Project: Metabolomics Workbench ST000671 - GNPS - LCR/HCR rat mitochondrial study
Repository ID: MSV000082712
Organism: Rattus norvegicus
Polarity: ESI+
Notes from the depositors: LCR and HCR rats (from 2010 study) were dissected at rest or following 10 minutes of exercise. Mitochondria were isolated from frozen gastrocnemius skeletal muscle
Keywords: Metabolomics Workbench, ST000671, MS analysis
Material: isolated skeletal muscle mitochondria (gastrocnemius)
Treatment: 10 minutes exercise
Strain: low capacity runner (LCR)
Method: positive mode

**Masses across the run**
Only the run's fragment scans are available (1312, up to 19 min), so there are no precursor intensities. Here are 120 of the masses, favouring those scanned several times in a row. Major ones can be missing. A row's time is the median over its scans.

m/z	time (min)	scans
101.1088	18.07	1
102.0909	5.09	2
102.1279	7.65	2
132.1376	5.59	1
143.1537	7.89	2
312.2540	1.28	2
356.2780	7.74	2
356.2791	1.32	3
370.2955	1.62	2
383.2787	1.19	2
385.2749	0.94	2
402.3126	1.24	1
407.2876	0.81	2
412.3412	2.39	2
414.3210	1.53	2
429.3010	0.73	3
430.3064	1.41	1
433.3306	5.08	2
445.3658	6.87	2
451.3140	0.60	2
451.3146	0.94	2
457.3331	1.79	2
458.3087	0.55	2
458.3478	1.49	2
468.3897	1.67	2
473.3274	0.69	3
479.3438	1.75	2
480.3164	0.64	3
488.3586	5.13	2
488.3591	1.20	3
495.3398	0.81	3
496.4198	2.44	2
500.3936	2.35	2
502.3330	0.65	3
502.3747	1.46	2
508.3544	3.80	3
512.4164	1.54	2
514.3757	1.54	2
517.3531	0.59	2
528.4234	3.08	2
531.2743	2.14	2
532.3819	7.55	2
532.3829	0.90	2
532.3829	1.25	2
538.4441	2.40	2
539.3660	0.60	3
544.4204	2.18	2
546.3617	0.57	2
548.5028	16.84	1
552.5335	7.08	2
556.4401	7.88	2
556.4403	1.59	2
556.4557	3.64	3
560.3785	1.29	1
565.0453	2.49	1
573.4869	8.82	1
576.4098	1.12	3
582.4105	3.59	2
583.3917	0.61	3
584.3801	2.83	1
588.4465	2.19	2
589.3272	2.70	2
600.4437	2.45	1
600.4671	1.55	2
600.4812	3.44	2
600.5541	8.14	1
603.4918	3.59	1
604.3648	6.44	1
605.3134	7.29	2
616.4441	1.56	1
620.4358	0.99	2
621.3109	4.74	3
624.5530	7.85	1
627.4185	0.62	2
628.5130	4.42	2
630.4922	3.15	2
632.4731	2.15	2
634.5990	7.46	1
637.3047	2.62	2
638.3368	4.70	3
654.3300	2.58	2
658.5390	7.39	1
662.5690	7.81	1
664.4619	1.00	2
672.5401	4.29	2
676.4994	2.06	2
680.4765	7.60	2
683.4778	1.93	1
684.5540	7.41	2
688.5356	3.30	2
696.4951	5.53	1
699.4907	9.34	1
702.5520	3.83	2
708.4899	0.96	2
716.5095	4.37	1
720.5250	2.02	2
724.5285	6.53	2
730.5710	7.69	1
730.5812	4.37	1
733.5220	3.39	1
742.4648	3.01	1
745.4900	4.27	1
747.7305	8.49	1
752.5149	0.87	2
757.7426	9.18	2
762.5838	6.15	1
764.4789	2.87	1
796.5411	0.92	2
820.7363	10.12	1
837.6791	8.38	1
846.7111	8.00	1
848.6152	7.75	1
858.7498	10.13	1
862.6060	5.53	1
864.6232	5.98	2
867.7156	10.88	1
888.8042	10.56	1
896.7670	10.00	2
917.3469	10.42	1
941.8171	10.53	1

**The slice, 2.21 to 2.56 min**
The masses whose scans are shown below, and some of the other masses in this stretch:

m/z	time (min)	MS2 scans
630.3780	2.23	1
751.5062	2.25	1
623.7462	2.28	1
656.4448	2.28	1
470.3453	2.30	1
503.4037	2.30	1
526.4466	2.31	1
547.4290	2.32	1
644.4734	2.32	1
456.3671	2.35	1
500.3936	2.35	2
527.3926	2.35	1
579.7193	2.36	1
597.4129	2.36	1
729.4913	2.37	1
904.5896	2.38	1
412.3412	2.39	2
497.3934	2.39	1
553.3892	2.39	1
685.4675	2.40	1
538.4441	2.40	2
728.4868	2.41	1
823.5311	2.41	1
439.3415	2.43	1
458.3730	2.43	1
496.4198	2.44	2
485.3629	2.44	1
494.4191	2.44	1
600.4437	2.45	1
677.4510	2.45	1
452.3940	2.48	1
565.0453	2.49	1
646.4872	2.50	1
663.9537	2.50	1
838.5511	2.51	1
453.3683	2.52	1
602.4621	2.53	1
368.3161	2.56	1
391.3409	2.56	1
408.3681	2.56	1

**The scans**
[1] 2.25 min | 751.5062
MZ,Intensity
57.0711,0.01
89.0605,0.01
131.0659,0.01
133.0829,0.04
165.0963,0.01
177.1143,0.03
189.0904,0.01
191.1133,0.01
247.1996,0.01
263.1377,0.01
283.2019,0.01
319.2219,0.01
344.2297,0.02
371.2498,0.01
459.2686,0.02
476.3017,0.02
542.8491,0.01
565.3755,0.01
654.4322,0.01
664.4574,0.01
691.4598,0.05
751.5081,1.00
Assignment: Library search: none. No formula scored well. Fragments with one fitting formula: 89.0605 C4H9O2+, 57.0711 C4H9+. Often a marker: 89.0605 (polyethylene glycol unit); isomers are possible.

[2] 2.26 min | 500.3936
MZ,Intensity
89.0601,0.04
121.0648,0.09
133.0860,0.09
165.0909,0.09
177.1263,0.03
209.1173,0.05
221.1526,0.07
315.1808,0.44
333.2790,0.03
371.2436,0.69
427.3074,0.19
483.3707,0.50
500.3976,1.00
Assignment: Ion C28H54NO6+, likely [M+NH4]+ of C28H50O6; structure open.
Peak assignments: m/z 121.0648 C8H9O+; m/z 165.0909 C10H13O2+; m/z 177.1263 C12H17O+; m/z 209.1173 C12H17O3+; m/z 221.1526 C14H21O2+; m/z 315.1808 C16H27O6+; m/z 371.2436 C20H35O6+; m/z 427.3074 C24H43O6+; m/z 483.3707 C28H51O6+; m/z 500.3976 precursor

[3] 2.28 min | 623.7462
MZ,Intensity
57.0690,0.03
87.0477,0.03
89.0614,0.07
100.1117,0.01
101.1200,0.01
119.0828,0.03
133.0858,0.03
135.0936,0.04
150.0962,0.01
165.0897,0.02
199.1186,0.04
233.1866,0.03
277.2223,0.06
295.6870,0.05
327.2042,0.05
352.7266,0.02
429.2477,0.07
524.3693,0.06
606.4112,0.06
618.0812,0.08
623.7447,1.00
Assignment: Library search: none. No formula scored well. Fragments with one fitting formula: 100.1117 C6H14N+, 57.0690 C4H9+.

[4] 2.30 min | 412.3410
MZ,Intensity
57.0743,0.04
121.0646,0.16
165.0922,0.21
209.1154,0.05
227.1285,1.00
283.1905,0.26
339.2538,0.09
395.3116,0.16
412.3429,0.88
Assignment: The ion is C24H46NO4+.
Peak assignments: m/z 121.0646 C8H9O+; m/z 165.0922 C10H13O2+; m/z 227.1285 C12H19O4+; m/z 283.1905 C16H27O4+; m/z 339.2538 C20H35O4+; m/z 412.3429 precursor

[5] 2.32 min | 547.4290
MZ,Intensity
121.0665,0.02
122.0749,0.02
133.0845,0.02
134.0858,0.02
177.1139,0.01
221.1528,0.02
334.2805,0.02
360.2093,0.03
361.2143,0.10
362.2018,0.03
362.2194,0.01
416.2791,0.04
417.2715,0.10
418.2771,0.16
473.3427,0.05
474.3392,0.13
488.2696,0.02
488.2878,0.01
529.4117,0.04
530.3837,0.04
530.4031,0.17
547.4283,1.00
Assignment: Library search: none. Formula candidates: C36H55N2O2+, score 0.18. Mass differences fit NH3 to 530.4031.

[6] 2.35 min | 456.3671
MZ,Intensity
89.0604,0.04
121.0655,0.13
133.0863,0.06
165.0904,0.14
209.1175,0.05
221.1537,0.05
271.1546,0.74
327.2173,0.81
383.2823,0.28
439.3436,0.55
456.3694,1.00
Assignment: Ion C26H50NO5+, likely [M+NH4]+ of C26H46O5; structure open.
Peak assignments: m/z 121.0655 C8H9O+; m/z 165.0904 C10H13O2+; m/z 209.1175 C12H17O3+; m/z 221.1537 C14H21O2+; m/z 271.1546 C14H23O5+; m/z 327.2173 C18H31O5+; m/z 383.2823 C22H39O5+; m/z 439.3436 C26H47O5+; m/z 456.3694 precursor

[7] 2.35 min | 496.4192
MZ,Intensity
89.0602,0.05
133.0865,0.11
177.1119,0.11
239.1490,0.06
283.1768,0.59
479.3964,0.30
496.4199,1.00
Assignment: Ion C26H58NO7+, likely [M+NH4]+ of C26H54O7; structure open. Class: Organooxygen compounds.
Peak assignments: m/z 239.1490 C10H23O6+; m/z 283.1768 C12H27O7+; m/z 479.3964 C26H55O7+; m/z 496.4199 precursor

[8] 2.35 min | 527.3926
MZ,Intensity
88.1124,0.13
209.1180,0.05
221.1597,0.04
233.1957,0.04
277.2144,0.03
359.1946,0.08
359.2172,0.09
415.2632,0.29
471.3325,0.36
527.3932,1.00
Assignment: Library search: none. No formula scored well. Mass differences fit C4H8 to 471.3325. Fragments with one fitting formula: 88.1124 C5H14N+.

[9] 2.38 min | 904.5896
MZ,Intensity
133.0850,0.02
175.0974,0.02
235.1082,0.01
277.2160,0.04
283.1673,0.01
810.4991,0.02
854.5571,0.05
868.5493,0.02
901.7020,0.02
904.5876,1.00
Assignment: Ion formula probably C47H87NO13P+.
Peak assignments: m/z 175.0974 C8H15O4+; m/z 235.1082 C10H20O4P+; m/z 277.2160 C18H29O2+; m/z 283.1673 C12H28O5P+; m/z 810.4991 C44H75O11P+•; m/z 868.5493 C47H81O12P+•; m/z 904.5876 precursor

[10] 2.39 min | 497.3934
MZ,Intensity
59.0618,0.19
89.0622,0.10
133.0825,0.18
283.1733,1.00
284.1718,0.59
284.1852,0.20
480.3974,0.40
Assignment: The ion is C28H53N2O5+. Another ion of the same compound would help confirm this.

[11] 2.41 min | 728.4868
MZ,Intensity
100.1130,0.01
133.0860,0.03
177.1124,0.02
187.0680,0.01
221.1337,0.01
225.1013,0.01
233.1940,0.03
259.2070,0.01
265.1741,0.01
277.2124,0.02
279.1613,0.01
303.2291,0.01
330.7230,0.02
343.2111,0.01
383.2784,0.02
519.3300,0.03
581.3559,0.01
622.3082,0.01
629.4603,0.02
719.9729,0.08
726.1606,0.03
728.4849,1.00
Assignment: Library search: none. No formula scored well. Fragments with one fitting formula: 100.1130 C6H14N+.

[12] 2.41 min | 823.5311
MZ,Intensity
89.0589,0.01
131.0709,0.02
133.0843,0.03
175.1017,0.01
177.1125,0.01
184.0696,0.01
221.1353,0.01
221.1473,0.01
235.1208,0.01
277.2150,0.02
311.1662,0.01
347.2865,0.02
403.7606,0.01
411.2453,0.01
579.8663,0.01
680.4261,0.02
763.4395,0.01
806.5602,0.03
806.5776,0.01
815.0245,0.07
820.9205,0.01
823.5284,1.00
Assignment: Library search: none. No formula scored well. Fragments with one fitting formula: 131.0709 C6H11O3+, 89.0589 C4H9O2+.

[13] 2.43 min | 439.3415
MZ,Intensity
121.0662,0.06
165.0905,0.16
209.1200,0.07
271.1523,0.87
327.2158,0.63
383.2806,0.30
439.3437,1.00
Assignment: Comes out with scan 6, and together they fit one molecule, C26H46O5, as [M+NH4]+ there and [M+H]+ here. The ion is then C26H47O5+.
Peak assignments: m/z 165.0905 C10H13O2+; m/z 271.1523 C14H23O5+; m/z 327.2158 C18H31O5+; m/z 383.2806 C22H39O5+; m/z 439.3437 precursor
Ranked candidates for C26H46O5 [M+H]+: CCCCOCCOCCOCCOCCOc1ccc(C(C)(C)CC(C)(C)C)cc1 (in silico) (0.14); none of these (0.86)

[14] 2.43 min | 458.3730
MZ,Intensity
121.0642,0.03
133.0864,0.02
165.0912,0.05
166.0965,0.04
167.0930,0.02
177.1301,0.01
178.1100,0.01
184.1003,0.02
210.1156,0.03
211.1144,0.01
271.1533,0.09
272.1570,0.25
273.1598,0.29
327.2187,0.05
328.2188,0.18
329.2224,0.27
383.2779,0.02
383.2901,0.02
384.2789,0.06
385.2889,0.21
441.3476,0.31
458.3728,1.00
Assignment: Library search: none. Formula candidates: C28H48N3O2+, score 0.76. Under C28H48N3O2+: assigned product ions: 441.3476 C28H45N2O2+, 329.2224 C20H29N2O2+, 273.1598 C16H21N2O2+, 166.0965 C8H12N3O+, 165.0912 C10H13O2+, 121.0642 C8H9O+. Mass differences fit NH3 to 441.3476.

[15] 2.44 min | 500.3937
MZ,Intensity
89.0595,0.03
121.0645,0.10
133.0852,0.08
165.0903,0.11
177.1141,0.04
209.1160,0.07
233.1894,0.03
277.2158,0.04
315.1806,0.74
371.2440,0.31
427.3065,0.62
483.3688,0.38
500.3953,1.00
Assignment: Ion C28H54NO6+, likely [M+NH4]+ of C28H50O6; structure open.
Peak assignments: m/z 121.0645 C8H9O+; m/z 165.0903 C10H13O2+; m/z 209.1160 C12H17O3+; m/z 233.1894 C16H25O+; m/z 315.1806 C16H27O6+; m/z 371.2440 C20H35O6+; m/z 427.3065 C24H43O6+; m/z 483.3688 C28H51O6+; m/z 500.3953 precursor

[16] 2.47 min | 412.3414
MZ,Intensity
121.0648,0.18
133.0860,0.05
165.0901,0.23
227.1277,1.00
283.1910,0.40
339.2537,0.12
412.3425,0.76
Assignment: The ion is C24H46NO4+.
Peak assignments: m/z 121.0648 C8H9O+; m/z 165.0901 C10H13O2+; m/z 227.1277 C12H19O4+; m/z 283.1910 C16H27O4+; m/z 339.2537 C20H35O4+; m/z 412.3425 precursor

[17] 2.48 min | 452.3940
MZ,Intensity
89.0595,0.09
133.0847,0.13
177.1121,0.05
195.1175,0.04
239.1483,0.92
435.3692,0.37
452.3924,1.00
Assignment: Ion C24H54NO6+, likely [M+NH4]+ of C24H50O6; structure open.
Peak assignments: m/z 239.1483 C10H23O6+; m/z 435.3692 C24H51O6+; m/z 452.3924 precursor
Ranked candidates for C24H50O6 [M+NH4]+: CCCCCCCCCCCCCCOCCOCCOCCOCCOCCO (0.43); CCCCCCCCCCCCC(C)OCCOCCOCCOCCOCCO (in silico) (0.05); none of these (0.52)

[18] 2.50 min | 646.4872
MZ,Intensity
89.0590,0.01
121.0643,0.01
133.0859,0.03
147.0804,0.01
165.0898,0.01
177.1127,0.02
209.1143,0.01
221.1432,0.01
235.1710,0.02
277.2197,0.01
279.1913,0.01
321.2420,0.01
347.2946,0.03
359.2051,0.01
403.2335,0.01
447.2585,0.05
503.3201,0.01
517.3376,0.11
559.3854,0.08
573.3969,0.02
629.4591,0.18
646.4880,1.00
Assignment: Ion C35H68NO9+, likely [M+NH4]+ of C35H64O9; structure open. Class: Benzene and substituted derivatives.
Peak assignments: m/z 121.0643 C8H9O+; m/z 147.0804 C10H11O+; m/z 235.1710 C15H23O2+; m/z 321.2420 C20H33O3+; m/z 347.2946 C23H39O2+; m/z 359.2051 C18H31O7+; m/z 403.2335 C20H35O8+; m/z 447.2585 C22H39O9+; m/z 503.3201 C26H47O9+; m/z 517.3376 C27H49O9+; m/z 559.3854 C30H55O9+; m/z 573.3969 C31H57O9+; m/z 629.4591 C35H65O9+; m/z 646.4880 precursor

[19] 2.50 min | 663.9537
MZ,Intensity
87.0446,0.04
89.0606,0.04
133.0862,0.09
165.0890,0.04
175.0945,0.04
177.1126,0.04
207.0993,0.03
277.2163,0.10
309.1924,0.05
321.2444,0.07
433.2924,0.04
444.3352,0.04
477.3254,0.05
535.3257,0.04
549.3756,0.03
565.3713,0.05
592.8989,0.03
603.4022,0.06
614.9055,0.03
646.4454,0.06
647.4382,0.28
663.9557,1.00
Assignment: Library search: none. No formula scored well. Fragments with one fitting formula: 89.0606 C4H9O2+, 87.0446 C4H7O2+.

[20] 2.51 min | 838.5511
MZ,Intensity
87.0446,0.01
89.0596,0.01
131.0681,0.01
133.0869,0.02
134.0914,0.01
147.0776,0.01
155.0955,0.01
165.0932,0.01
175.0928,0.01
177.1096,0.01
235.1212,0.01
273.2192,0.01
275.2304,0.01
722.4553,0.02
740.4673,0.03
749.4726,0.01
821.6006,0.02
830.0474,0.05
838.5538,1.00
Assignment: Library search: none. No formula scored well. Fragments with one fitting formula: 133.0869 C6H13O3+, 89.0596 C4H9O2+, 87.0446 C4H7O2+. Often a marker: 133.0869 (polyethylene glycol unit), 89.0596 (polyethylene glycol unit); isomers are possible.

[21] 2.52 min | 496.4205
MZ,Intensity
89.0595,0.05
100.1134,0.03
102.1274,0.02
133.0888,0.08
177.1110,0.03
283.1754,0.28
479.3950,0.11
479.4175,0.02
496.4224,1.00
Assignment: The ion is C26H58NO7+.
Peak assignments: m/z 283.1754 C12H27O7+; m/z 479.3950 C26H55O7+; m/z 496.4224 precursor

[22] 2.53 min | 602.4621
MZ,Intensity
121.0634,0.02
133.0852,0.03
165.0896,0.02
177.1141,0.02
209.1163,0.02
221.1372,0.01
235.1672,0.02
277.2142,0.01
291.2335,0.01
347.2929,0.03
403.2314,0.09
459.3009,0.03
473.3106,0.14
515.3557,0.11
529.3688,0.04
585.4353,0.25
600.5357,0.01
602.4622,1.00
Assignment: Ion C33H64NO8+, likely [M+NH4]+ of C33H60O8; structure open. Class: Benzene and substituted derivatives.
Peak assignments: m/z 209.1163 C12H17O3+; m/z 291.2335 C19H31O2+; m/z 403.2314 C20H35O8+; m/z 473.3106 C25H45O8+; m/z 515.3557 C28H51O8+; m/z 585.4353 C33H61O8+; m/z 602.4622 precursor

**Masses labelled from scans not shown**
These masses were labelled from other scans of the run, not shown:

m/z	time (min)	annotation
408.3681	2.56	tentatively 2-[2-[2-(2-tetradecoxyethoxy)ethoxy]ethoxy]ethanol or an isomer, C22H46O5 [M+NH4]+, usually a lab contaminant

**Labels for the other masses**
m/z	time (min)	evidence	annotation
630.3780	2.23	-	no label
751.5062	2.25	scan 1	no label
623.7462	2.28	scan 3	no label
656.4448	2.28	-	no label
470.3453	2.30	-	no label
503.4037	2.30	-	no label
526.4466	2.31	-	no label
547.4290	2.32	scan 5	no label
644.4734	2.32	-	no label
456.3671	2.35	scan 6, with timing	probably [M+NH4]+ of the molecule that gives 439.3415 (C26H46O5)
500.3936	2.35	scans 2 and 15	probably C28H50O6 [M+NH4]+, in a PEG-type series, so probably a contaminant
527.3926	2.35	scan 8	no label
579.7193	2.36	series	probably a PEG-type polymer or detergent, one of a series 44.026 Da apart in neutral mass
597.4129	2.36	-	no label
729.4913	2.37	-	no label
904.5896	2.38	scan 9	tentatively C47H87NO13P+
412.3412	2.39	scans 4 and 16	C24H46NO4+, in a PEG-type series, so probably a contaminant
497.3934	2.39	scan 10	probably C28H53N2O5+
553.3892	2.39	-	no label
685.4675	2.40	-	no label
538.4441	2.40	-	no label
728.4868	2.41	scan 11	no label
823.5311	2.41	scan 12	no label
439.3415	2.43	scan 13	probably C26H46O5 [M+H]+
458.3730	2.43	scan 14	no label
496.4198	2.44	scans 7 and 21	probably C26H54O7 [M+NH4]+
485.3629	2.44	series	probably a PEG-type polymer or detergent, one of a series 44.026 Da apart in neutral mass
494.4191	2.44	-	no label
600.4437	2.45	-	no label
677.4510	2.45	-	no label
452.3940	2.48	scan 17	probably C24H50O6 [M+NH4]+
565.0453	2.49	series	probably a PEG-type polymer or detergent, one of a series 44.026 Da apart in neutral mass
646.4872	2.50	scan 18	probably C35H64O9 [M+NH4]+, in a PEG-type series, so probably a contaminant
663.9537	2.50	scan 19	no label
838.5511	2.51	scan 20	no label
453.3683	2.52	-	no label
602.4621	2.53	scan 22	probably C33H60O8 [M+NH4]+, in a PEG-type series, so probably a contaminant
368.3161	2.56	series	probably a PEG-type polymer or detergent, one of a series 44.026 Da apart in neutral mass
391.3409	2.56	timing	probably [M+H]+ of the molecule that gives 408.3681 (C22H46O5), usually a lab contaminant

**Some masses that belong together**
- At 2.43 min, 2 masses probably come from one molecule, C26H46O5: 439.3415 [M+H]+ and 456.3671 [M+NH4]+.
- At 2.56 min, 2 masses probably come from one molecule, tentatively 2-[2-[2-(2-tetradecoxyethoxy)ethoxy]ethoxy]ethanol or an isomer (C22H46O5), usually a lab contaminant: 408.3681 [M+NH4]+ and 391.3409 [M+H]+.